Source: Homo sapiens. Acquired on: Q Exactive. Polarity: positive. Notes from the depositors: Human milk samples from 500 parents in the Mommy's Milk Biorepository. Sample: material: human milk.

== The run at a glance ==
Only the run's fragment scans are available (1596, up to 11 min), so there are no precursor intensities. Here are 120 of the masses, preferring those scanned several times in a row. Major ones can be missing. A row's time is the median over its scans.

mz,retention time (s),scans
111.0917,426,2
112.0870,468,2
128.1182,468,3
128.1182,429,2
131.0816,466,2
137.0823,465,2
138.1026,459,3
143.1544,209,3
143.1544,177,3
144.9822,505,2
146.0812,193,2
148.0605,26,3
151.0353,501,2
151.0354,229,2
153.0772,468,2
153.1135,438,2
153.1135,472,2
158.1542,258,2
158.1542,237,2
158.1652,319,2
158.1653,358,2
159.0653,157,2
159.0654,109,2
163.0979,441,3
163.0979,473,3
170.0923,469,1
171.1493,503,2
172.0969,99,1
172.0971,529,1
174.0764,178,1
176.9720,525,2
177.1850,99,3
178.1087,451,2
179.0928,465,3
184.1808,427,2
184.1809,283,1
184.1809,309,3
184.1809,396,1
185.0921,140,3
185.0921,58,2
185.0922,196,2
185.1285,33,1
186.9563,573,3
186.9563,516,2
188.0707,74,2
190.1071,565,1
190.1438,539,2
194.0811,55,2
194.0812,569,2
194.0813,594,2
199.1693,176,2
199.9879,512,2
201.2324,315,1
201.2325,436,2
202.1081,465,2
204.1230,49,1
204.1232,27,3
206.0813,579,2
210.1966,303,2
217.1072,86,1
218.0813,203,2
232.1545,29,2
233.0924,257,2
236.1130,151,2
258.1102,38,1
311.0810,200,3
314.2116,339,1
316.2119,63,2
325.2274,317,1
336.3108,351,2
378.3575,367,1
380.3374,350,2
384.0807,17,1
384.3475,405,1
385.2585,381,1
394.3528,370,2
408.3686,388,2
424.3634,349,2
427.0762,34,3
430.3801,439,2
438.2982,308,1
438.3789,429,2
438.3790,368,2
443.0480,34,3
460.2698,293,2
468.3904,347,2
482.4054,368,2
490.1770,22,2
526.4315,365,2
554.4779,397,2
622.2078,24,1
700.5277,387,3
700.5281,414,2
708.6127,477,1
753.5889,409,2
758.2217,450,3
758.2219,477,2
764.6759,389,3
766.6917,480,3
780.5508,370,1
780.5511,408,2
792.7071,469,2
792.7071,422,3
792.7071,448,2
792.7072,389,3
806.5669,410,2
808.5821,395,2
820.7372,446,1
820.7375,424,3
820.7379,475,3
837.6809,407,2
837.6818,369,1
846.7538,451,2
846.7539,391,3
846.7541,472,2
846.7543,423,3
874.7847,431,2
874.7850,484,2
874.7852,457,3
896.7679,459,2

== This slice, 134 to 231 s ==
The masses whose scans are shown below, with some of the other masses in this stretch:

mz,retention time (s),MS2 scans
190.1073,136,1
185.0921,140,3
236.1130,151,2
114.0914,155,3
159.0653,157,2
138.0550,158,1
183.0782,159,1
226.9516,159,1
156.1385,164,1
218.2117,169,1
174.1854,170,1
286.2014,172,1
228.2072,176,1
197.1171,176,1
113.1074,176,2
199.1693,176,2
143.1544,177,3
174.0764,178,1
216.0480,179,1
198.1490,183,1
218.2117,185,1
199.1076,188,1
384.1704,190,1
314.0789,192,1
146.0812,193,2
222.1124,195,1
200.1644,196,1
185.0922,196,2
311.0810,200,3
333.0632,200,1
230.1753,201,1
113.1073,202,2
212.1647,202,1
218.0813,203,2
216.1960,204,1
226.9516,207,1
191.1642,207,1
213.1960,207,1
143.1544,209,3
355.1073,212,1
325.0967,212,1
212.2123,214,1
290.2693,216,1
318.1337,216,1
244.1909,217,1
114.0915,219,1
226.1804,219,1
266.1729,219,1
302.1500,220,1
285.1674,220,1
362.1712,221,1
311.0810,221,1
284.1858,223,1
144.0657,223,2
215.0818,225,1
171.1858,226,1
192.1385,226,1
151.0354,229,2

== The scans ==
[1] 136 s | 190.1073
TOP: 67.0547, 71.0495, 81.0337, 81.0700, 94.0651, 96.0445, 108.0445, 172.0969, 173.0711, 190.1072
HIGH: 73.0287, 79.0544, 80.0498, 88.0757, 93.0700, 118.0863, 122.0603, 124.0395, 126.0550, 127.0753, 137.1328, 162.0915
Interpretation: Ion formula C8H16NO4+; adduct and structure open.
Peaks: 190.1072 C8H16NO4+ (precursor); 172.0969 C8H14NO3+ (H2O lost); 127.0753 C7H11O2+ (CH5NO2 lost); 126.0550 C6H8NO2+; 124.0395 C6H6NO2+; 122.0603 C7H8NO+; 118.0863 C5H12NO2+ (C3H4O2 lost); 108.0445 C6H6NO+; 96.0445 C5H6NO+; 94.0651 C6H8N+; 93.0700 C7H9+; 88.0757 C4H10NO+ (C4H6O3 lost); 81.0700 C6H9+ (C2H7NO4 lost); 81.0337 C5H5O+; 80.0498 C5H6N+; 79.0544 C6H7+; 73.0287 C3H5O2+ (C5H11NO2 lost); 71.0495 C4H7O+ (C4H9NO3 lost); 67.0547 C5H7+ (C3H9NO4 lost)

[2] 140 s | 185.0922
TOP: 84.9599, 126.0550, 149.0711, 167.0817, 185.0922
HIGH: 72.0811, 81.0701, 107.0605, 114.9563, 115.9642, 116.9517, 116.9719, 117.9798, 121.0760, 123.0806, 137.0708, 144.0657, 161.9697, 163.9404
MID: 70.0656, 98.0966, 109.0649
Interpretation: Ion formula C8H13N2O3+; adduct and structure open.
Chance of each structure for C8H12N2O3 [M+H]+: 4-pyrazin-2-ylbutane-1,2,3-triol, OCC(O)C(O)Cc1cnccn1 22%; 3-[3-(hydroxymethyl)pyrazin-2-yl]propane-1,2-diol, OCc1nccnc1CC(O)CO 6%; something else 72%
Peaks: 185.0922 C8H13N2O3+ (precursor); 167.0817 C8H11N2O2+ (H2O lost); 149.0711 C8H9N2O+ (2 H2O lost); 144.0657 C6H10NO3+ (C2H3N lost); 137.0708 C7H9N2O+ (CH4O2 lost); 126.0550 C6H8NO2+ (C2H5NO lost); 121.0760 C7H9N2+ (CH2O2 + H2O lost); 109.0649 C7H9O+ (CH4N2O2 lost); 107.0605 C6H7N2+ (C2H6O3 lost); 98.0966 C6H12N+ (C2HNO3 lost); 81.0701 C6H9+ (C2H4N2O3 lost); 72.0811 C4H10N+ (C4H3NO3 lost); 70.0656 C4H8N+ (C4H5NO3 lost)

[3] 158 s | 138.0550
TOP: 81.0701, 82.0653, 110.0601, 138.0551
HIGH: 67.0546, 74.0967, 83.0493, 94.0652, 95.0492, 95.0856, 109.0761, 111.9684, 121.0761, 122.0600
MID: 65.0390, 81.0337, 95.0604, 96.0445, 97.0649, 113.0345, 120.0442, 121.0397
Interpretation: Ion formula C7H8NO2+; adduct and structure open.
Peaks: 138.0551 C7H8NO2+ (precursor); 120.0442 C7H6NO+ (H2O lost); 110.0601 C6H8NO+ (CO lost); 96.0445 C5H6NO+ (C2H2O lost); 95.0492 C6H7O+ (HNCO lost); 94.0652 C6H8N+ (CO2 lost); 83.0493 C5H7O+ (C2HNO lost); 82.0653 C5H8N+ (C2O2 lost); 81.0337 C5H5O+ (C2H3NO lost); 67.0546 C5H7+ (C2HNO2 lost); 65.0390 C5H5+ (C2H3NO2 lost)

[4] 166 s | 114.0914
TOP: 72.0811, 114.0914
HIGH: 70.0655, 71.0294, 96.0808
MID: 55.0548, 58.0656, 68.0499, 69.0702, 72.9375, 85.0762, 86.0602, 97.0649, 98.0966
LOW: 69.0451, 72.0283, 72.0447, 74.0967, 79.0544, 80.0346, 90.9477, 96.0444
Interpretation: Ion formula C6H12NO+; adduct and structure open.
Peaks: 114.0914 C6H12NO+ (precursor); 97.0649 C6H9O+ (NH3 lost); 96.0808 C6H10N+ (H2O lost); 86.0602 C4H8NO+ (C2H4 lost); 79.0544 C6H7+ (H2O + NH3 lost); 72.0811 C4H10N+ (C2H2O lost); 70.0655 C4H8N+ (C2H4O lost); 69.0702 C5H9+ (CH3NO lost); 68.0499 C4H6N+ (C2H6O lost); 58.0656 C3H8N+ (C3H4O lost); 55.0548 C4H7+ (C2H5NO lost)

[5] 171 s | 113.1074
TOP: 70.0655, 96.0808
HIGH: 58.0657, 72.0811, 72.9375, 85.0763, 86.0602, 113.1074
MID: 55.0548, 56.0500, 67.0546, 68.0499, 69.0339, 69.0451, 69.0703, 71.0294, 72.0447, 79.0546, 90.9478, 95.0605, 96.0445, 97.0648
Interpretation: Ion formula C6H13N2+; adduct and structure open.
Peaks: 113.1074 C6H13N2+ (precursor); 96.0808 C6H10N+ (NH3 lost); 85.0763 C4H9N2+ (C2H4 lost); 72.0811 C4H10N+ (C2H3N lost); 70.0655 C4H8N+ (C2H5N lost); 69.0703 C5H9+ (CH4N2 lost); 69.0451 C3H5N2+ (C3H8 lost); 68.0499 C4H6N+ (C2H7N lost); 67.0546 C5H7+ (CH6N2 lost); 58.0657 C3H8N+ (C3H5N lost); 56.0500 C3H6N+ (C3H7N lost); 55.0548 C4H7+ (C2H6N2 lost)

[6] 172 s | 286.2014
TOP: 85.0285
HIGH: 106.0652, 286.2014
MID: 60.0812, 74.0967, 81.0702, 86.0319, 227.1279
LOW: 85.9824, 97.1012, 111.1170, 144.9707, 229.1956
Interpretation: Level 3: CAR 8:1 | C15H27NO4 | [M+H]+. The chain is known only by its carbons and double bonds.
Peaks: 286.2014 C15H28NO4+ (precursor); 227.1279 C12H19O4+ (C3H9N lost); 106.0652 C7H8N+; 85.0285 C4H5O2+; 81.0702 C6H9+; 74.0967 C4H12N+; 60.0812 C3H10N+

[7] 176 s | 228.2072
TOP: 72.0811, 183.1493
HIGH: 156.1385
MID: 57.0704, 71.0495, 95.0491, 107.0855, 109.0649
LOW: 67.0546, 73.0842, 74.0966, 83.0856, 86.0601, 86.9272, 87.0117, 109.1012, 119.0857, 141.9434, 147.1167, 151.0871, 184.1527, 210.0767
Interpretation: Ion formula C12H26N3O+; adduct and structure open.
Peaks: 183.1493 C10H19N2O+ (C2H7N lost); 156.1385 C9H18NO+ (C3H8N2 lost); 109.0649 C7H9O+; 107.0855 C8H11+; 95.0491 C6H7O+; 72.0811 C4H10N+ (C8H16N2O lost); 71.0495 C4H7O+ (C8H19N3 lost); 57.0704 C4H9+ (C8H17N3O lost)

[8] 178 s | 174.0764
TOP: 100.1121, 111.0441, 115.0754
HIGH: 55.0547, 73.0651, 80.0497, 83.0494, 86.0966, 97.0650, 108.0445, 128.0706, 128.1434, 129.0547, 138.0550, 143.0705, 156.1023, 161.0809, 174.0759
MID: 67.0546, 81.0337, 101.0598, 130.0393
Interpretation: Ion formula C7H12NO4+; adduct and structure open.
Peaks: 174.0759 C7H12NO4+ (precursor); 138.0550 C7H8NO2+ (2 H2O lost); 129.0547 C6H9O3+ (CH3NO lost); 128.0706 C6H10NO2+ (CH2O2 lost); 115.0754 C6H11O2+ (CHNO2 lost); 111.0441 C6H7O2+ (CH5NO2 lost); 108.0445 C6H6NO+; 101.0598 C5H9O2+ (C2H3NO2 lost); 97.0650 C6H9O+ (CH3NO3 lost); 86.0966 C5H12N+ (C2O4 lost); 83.0494 C5H7O+ (C2H5NO3 lost); 81.0337 C5H5O+ (C2H7NO3 lost); 80.0497 C5H6N+ (C2H6O4 lost); 73.0651 C4H9O+ (C3H3NO3 lost); 67.0546 C5H7+ (C2H5NO4 lost); 55.0547 C4H7+ (C3H5NO4 lost)

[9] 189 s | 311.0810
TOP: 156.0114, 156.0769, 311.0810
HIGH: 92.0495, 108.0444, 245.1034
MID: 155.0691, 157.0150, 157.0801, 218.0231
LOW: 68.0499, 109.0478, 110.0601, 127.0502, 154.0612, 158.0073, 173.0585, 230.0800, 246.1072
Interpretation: [M+H]+, C12H14N4O4S, COc1cc(NS(=O)(=O)c2ccc(N)cc2)nc(OC)n1, Sulfadimethoxine [level 2] Ambiguous: Sulfadoxine (COc1ncnc(NS(=O)(=O)c2ccc(N)cc2)c1OC) fits too. Belongs to Benzenoids / Benzene and substituted derivatives.
Peaks: 311.0810 C12H15N4O4S+ (precursor); 245.1034 C12H13N4O2+ (H2O2S lost); 218.0231 C6H8N3O4S+ (C6H7N lost); 156.0769 C6H10N3O2+ (C6H5NO2S lost); 156.0114 C6H6NO2S+ (C6H9N3O2 lost); 154.0612 C6H8N3O2+ (C6H7NO2S lost); 127.0502 C5H7N2O2+ (C7H8N2O2S lost); 110.0601 C6H8NO+; 108.0444 C6H6NO+; 92.0495 C6H6N+

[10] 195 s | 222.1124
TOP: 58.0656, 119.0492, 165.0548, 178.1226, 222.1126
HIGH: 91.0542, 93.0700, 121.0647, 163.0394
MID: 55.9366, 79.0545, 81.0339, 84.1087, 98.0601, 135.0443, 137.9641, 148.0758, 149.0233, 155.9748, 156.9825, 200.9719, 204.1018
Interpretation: Ion formula C12H16NO3+; adduct and structure open.
Peaks: 222.1126 C12H16NO3+ (precursor); 204.1018 C12H14NO2+ (H2O lost); 178.1226 C11H16NO+ (CO2 lost); 165.0548 C9H9O3+ (C3H7N lost); 163.0394 C9H7O3+ (C3H9N lost); 149.0233 C8H5O3+ (C4H11N lost); 148.0758 C9H10NO+ (C3H6O2 lost); 135.0443 C8H7O2+ (C4H9NO lost); 121.0647 C8H9O+ (C4H7NO2 lost); 119.0492 C8H7O+ (C4H9NO2 lost); 98.0601 C5H8NO+ (C7H8O2 lost); 93.0700 C7H9+ (C5H7NO3 lost); 91.0542 C7H7+ (C5H9NO3 lost); 81.0339 C5H5O+ (C7H11NO2 lost); 79.0545 C6H7+ (C6H9NO3 lost); 58.0656 C3H8N+ (C9H8O3 lost)

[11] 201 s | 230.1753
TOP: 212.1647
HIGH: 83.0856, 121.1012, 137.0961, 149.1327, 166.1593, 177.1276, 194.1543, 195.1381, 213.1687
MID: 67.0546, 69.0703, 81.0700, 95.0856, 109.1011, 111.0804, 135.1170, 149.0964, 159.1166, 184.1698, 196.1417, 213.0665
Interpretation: Ion formula C12H24NO3+; adduct and structure open.
Peaks: 212.1647 C12H22NO2+ (H2O lost); 195.1381 C12H19O2+ (H2O + NH3 lost); 194.1543 C12H20NO+ (2 H2O lost); 184.1698 C11H22NO+ (CH2O2 lost); 177.1276 C12H17O+ (2 H2O + NH3 lost); 166.1593 C11H20N+ (CH2O2 + H2O lost); 159.1166 C12H15+; 149.1327 C11H17+; 149.0964 C10H13O+; 137.0961 C9H13O+; 135.1170 C10H15+; 121.1012 C9H13+; 111.0804 C7H11O+ (C5H13NO2 lost); 109.1011 C8H13+ (C4H11NO3 lost); 95.0856 C7H11+ (C5H13NO3 lost); 83.0856 C6H11+ (C6H13NO3 lost); 81.0700 C6H9+ (C6H15NO3 lost); 69.0703 C5H9+ (C7H15NO3 lost); 67.0546 C5H7+ (C7H17NO3 lost)

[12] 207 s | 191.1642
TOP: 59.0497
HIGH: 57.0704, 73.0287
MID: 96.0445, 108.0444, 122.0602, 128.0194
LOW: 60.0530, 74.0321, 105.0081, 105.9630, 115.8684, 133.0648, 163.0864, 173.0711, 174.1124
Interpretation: Ion C10H23O3+, likely [M+H]+ of C10H22O3; structure open. Likely class: Organooxygen compounds.
Chance of each structure for C10H22O3 [M+H]+: 1-(1-butoxypropan-2-yloxy)propan-2-ol, CCCCOCC(C)OCC(C)O 22%; 2-(2-butoxypropoxy)propan-1-ol, CCCCOC(C)COC(C)CO 6%; 3-(3-butoxypropoxy)propan-1-ol, CCCCOCCCOCCCO (in silico) 4%; something else 68%
Peaks: 73.0287 C3H5O2+; 59.0497 C3H7O+ (C7H16O2 lost); 57.0704 C4H9+ (C6H14O3 lost)

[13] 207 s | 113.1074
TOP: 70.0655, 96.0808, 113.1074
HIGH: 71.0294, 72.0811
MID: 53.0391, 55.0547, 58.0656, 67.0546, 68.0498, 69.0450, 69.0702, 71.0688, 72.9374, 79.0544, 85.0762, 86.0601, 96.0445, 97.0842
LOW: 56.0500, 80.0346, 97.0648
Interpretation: Ion formula C6H13N2+; adduct and structure open.
Peaks: 113.1074 C6H13N2+ (precursor); 96.0808 C6H10N+ (NH3 lost); 85.0762 C4H9N2+ (C2H4 lost); 72.0811 C4H10N+ (C2H3N lost); 70.0655 C4H8N+ (C2H5N lost); 69.0702 C5H9+ (CH4N2 lost); 69.0450 C3H5N2+ (C3H8 lost); 68.0498 C4H6N+ (C2H7N lost); 67.0546 C5H7+ (CH6N2 lost); 58.0656 C3H8N+ (C3H5N lost); 55.0547 C4H7+ (C2H6N2 lost); 53.0391 C4H5+ (C2H8N2 lost)

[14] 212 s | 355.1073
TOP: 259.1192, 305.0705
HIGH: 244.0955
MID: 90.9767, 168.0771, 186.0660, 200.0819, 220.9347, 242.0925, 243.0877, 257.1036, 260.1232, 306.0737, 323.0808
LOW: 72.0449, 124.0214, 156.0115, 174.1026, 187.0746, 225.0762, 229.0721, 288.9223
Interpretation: Ion C14H19N4O5S+, likely [M+H]+ of C14H18N4O5S; structure open.
Peaks: 323.0808 C13H15N4O4S+ (CH4O lost); 305.0705 C13H13N4O3S+; 259.1192 C13H15N4O2+ (CH4O3S lost); 257.1036 C13H13N4O2+; 244.0955 C12H12N4O2+•; 243.0877 C12H11N4O2+; 242.0925 C13H12N3O2+; 200.0819 C11H10N3O+ (C3H9NO4S lost); 186.0660 C10H8N3O+ (C4H11NO4S lost); 168.0771 C7H10N3O2+ (C7H9NO3S lost)

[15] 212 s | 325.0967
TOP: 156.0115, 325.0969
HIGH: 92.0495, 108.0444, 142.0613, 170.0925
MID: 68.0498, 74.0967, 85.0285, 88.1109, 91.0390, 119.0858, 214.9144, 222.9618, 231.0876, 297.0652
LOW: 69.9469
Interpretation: Ion C13H17N4O4S+, likely [M+H]+ of C13H16N4O4S; structure open. Likely class: Benzene and substituted derivatives.
Chance of each structure for C13H16N4O4S [M+H]+: CCOc1nc(NS(=O)(=O)c2ccc(N)cc2)cc(OC)n1 (in silico) 9%; CCOc1cc(NS(=O)(=O)c2ccc(N)cc2)nc(OC)n1 (in silico) 5%; CCOc1cc(OC)nc(NS(=O)(=O)c2ccc(N)cc2)n1 (in silico) 3%; something else 83%
Peaks: 325.0969 C13H17N4O4S+ (precursor); 297.0652 C11H13N4O4S+ (C2H4 lost); 231.0876 C11H11N4O2+ (C2H6O2S lost); 170.0925 C7H12N3O2+ (C6H5NO2S lost); 156.0115 C6H6NO2S+ (C7H11N3O2 lost); 142.0613 C5H8N3O2+ (C8H9NO2S lost); 119.0858 C9H11+; 108.0444 C6H6NO+; 92.0495 C6H6N+; 91.0390 C3H7O3+; 85.0285 C4H5O2+; 74.0967 C4H12N+; 68.0498 C4H6N+

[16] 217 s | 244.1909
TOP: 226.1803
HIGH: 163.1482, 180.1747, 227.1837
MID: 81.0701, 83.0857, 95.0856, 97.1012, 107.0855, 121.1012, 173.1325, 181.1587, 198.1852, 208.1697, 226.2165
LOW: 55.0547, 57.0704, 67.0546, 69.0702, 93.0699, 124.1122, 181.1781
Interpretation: Ion C13H26NO3+, likely [M+H]+ of C13H25NO3; structure open. Likely class: Fatty Acyls.
Chance of each structure for C13H25NO3 [M+H]+: 13-amino-13-oxotridecanoic acid, NC(=O)CCCCCCCCCCCC(=O)O (in silico) 21%; something else 79%
Peaks: 226.1803 C13H24NO2+ (H2O lost); 208.1697 C13H22NO+ (2 H2O lost); 198.1852 C12H24NO+ (CH2O2 lost); 181.1587 C12H21O+ (CH5NO2 lost); 180.1747 C12H22N+ (CH2O2 + H2O lost); 173.1325 C13H17+; 163.1482 C12H19+; 121.1012 C9H13+; 107.0855 C8H11+; 97.1012 C7H13+ (C6H13NO3 lost); 95.0856 C7H11+ (C6H15NO3 lost); 83.0857 C6H11+ (C7H15NO3 lost); 81.0701 C6H9+ (C7H17NO3 lost)

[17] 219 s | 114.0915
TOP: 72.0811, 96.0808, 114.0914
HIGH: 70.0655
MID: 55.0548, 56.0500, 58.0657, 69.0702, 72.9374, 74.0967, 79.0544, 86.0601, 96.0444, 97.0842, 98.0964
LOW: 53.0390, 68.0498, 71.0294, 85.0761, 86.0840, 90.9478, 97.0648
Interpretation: Ion C6H12NO+, likely [M+H]+ of C6H11NO; structure open.
Chance of each structure for C6H11NO [M+H]+: 3-iminohexan-2-one, CCCC(=N)C(C)=O 8%; 2-Acetylpyrrolidine, CC(=O)C1CCCN1 5%; 5-iminohexan-2-one, CC(=N)CCC(C)=O 3%; something else 84%
Peaks: 114.0914 C6H12NO+ (precursor); 97.0648 C6H9O+ (NH3 lost); 96.0808 C6H10N+ (H2O lost); 86.0601 C4H8NO+ (C2H4 lost); 79.0544 C6H7+ (H2O + NH3 lost); 72.0811 C4H10N+ (C2H2O lost); 70.0655 C4H8N+ (C2H4O lost); 69.0702 C5H9+ (CH3NO lost); 58.0657 C3H8N+ (C3H4O lost); 56.0500 C3H6N+ (C3H6O lost); 55.0548 C4H7+ (C2H5NO lost)

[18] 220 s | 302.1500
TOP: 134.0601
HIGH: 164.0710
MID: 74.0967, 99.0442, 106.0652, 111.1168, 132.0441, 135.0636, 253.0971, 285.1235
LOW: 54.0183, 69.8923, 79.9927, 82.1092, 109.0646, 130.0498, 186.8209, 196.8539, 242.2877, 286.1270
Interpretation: Ion C16H20N3O3+, likely [M+NH4]+ of C16H16N2O3; structure open.
Chance of each structure for C16H16N2O3 [M+NH4]+: COC(=O)Nc1ccc(Cc2ccc(NC=O)cc2)cc1 (in silico) 19%; something else 81%
Peaks: 285.1235 C16H17N2O3+ (NH3 lost); 253.0971 C15H13N2O2+; 164.0710 C9H10NO2+ (C7H10N2O lost); 134.0601 C8H8NO+ (C8H12N2O2 lost); 132.0441 C8H6NO+ (C8H14N2O2 lost); 111.1168 C8H15+ (C8H5N3O3 lost); 106.0652 C7H8N+ (C9H12N2O3 lost); 99.0442 C5H7O2+; 74.0967 C4H12N+

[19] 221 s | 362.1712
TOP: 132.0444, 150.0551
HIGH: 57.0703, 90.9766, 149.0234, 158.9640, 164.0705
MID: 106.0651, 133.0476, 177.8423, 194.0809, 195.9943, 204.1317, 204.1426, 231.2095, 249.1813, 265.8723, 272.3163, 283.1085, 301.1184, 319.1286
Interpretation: Ion C18H24N3O5+, likely [M+NH4]+ of C18H20N2O5; structure open.
Chance of each structure for C18H20N2O5 [M+NH4]+: COC(=O)Nc1ccc(Cc2ccc(NC(=O)OCCO)cc2)cc1 (in silico) 22%; something else 78%
Peaks: 319.1286 C16H19N2O5+ (C2H5N lost); 301.1184 C16H17N2O4+ (C2H7NO lost); 283.1085 C16H15N2O3+; 194.0809 C10H12NO3+ (C8H12N2O2 lost); 164.0705 C9H10NO2+ (C9H14N2O3 lost); 150.0551 C8H8NO2+; 149.0234 C8H5O3+; 132.0444 C8H6NO+; 106.0651 C7H8N+; 57.0703 C4H9+

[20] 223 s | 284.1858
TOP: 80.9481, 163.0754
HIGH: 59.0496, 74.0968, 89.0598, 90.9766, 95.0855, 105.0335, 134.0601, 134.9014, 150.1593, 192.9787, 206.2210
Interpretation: Ion formula probably C15H26NO4+. Some main peaks are unassigned, so the spectrum may be mixed.

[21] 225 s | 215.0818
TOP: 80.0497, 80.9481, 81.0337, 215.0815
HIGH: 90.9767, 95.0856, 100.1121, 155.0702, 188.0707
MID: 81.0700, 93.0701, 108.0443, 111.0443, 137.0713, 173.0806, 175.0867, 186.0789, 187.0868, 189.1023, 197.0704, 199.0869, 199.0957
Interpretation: Ion formula C12H11N2O2+; adduct and structure open. This scan alone may not settle the call.
Peaks: 215.0815 C12H11N2O2+ (precursor); 197.0704 C12H9N2O+ (H2O lost); 188.0707 C11H10NO2+ (HCN lost); 187.0868 C11H11N2O+ (CO lost); 111.0443 C6H7O2+ (C6H4N2 lost); 108.0443 C6H6NO+ (C6H5NO lost); 81.0337 C5H5O+ (C7H6N2O lost); 80.0497 C5H6N+ (C7H5NO2 lost)

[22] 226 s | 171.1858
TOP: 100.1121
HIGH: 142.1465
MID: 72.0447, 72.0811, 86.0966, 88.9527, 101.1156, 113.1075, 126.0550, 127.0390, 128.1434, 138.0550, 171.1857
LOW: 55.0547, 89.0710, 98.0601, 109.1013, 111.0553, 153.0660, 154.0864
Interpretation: Ion C10H23N2+, likely [M+H]+ of C10H22N2; structure open.
Peaks: 171.1857 C10H23N2+ (precursor); 128.1434 C8H18N+ (C2H5N lost); 113.1075 C6H13N2+ (C4H10 lost); 100.1121 C6H14N+ (C4H9N lost); 86.0966 C5H12N+ (C5H11N lost); 72.0811 C4H10N+ (C6H13N lost)

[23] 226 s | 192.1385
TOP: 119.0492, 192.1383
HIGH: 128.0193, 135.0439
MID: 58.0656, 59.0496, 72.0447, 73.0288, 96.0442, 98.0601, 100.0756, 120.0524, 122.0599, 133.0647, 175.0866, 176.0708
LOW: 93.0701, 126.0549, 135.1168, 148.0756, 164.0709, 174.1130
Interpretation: Ion formula C12H18NO+; adduct and structure open. Likely class: Benzene and substituted derivatives.
Peaks: 192.1383 C12H18NO+ (precursor); 133.0647 C9H9O+ (C3H9N lost); 122.0599 C7H8NO+ (C5H10 lost); 119.0492 C8H7O+ (C4H11N lost); 100.0756 C5H10NO+ (C7H8 lost); 98.0601 C5H8NO+ (C7H10 lost); 96.0442 C5H6NO+ (C7H12 lost); 72.0447 C3H6NO+ (C9H12 lost); 59.0496 C3H7O+ (C9H11N lost); 58.0656 C3H8N+ (C9H10O lost)

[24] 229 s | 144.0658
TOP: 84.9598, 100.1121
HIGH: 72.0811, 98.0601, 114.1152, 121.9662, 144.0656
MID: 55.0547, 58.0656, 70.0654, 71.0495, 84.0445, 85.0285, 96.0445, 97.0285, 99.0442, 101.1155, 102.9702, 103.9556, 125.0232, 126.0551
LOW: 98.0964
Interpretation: Ion formula C6H10NO3+; adduct and structure open. Another ion of the same compound would help confirm this. Some main peaks are unassigned, so the spectrum may be mixed.

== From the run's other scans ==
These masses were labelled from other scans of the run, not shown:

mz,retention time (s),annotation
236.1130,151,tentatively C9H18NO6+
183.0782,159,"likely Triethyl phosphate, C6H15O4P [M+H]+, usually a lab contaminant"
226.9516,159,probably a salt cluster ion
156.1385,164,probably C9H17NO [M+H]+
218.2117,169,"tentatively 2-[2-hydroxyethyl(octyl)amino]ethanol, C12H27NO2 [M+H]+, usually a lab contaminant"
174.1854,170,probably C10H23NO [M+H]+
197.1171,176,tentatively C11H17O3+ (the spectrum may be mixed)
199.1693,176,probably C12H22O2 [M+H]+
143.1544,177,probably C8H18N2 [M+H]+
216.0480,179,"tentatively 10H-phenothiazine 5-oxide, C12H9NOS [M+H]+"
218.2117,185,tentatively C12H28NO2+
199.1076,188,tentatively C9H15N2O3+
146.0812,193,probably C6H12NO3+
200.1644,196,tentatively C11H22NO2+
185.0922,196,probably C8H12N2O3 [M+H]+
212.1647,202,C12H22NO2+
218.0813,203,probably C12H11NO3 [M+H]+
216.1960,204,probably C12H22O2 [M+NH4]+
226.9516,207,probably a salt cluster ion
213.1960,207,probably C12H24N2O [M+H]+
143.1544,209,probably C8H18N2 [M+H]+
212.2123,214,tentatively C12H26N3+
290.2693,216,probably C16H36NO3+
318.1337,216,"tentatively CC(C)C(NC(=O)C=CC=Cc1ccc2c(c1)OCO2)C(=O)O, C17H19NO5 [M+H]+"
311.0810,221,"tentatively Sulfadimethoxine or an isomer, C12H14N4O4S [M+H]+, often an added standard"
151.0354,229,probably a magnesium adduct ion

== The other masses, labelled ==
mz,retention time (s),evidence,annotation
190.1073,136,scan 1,C8H16NO4+
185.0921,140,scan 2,C8H13N2O3+
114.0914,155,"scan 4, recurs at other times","C6H12NO+ (perhaps background, or a peak's tail)"
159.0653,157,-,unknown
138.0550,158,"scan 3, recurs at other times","C7H8NO2+ (perhaps background, or a peak's tail)"
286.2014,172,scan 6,"CAR 8:1, C15H27NO4 [M+H]+"
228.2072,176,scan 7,C12H26N3O+
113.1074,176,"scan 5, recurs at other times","C6H13N2+ (perhaps background, or a peak's tail)"
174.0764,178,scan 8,C7H12NO4+
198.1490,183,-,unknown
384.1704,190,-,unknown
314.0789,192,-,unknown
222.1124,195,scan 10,C12H16NO3+
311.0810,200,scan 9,"putatively Sulfadimethoxine or an isomer, C12H14N4O4S [M+H]+, often an added standard"
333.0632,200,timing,"probably [M+Na]+ of the molecule that gives 311.0810 (putatively Sulfadimethoxine or an isomer), often an added standard"
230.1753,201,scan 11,C12H24NO3+
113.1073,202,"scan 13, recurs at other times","C6H13N2+ (perhaps background, or a peak's tail)"
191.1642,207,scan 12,probably C10H22O3 [M+H]+
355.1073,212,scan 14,probably C14H18N4O5S [M+H]+
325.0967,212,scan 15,probably C13H16N4O4S [M+H]+
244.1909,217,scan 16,probably C13H25NO3 [M+H]+
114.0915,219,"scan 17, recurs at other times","probably C6H11NO [M+H]+ (perhaps background, or a peak's tail)"
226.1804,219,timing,probably [M+H-H2O]+ of the molecule that gives 244.1909 (C13H25NO3)
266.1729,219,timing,probably [M+Na]+ of the molecule that gives 244.1909 (C13H25NO3)
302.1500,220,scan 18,probably C16H16N2O3 [M+NH4]+
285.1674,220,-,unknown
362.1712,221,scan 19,probably C18H20N2O5 [M+NH4]+
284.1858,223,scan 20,tentatively C15H26NO4+ (the spectrum may be mixed)
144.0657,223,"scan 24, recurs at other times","probably C6H10NO3+ (the spectrum may be mixed) (perhaps background, or a peak's tail)"
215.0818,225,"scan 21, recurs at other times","probably C12H11N2O2+ (perhaps background, or a peak's tail)"
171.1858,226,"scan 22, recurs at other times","probably C10H22N2 [M+H]+ (perhaps background, or a peak's tail)"
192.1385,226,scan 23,C12H18NO+

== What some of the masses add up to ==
- At 200 s, 2 masses probably come from one molecule, putatively Sulfadimethoxine or an isomer (C12H14N4O4S), often an added standard: 311.0810 [M+H]+ and 333.0632 [M+Na]+.
- At 217 s, 3 masses probably come from one molecule, C13H25NO3: 244.1909 [M+H]+, 266.1729 [M+Na]+ and 226.1804 [M+H-H2O]+.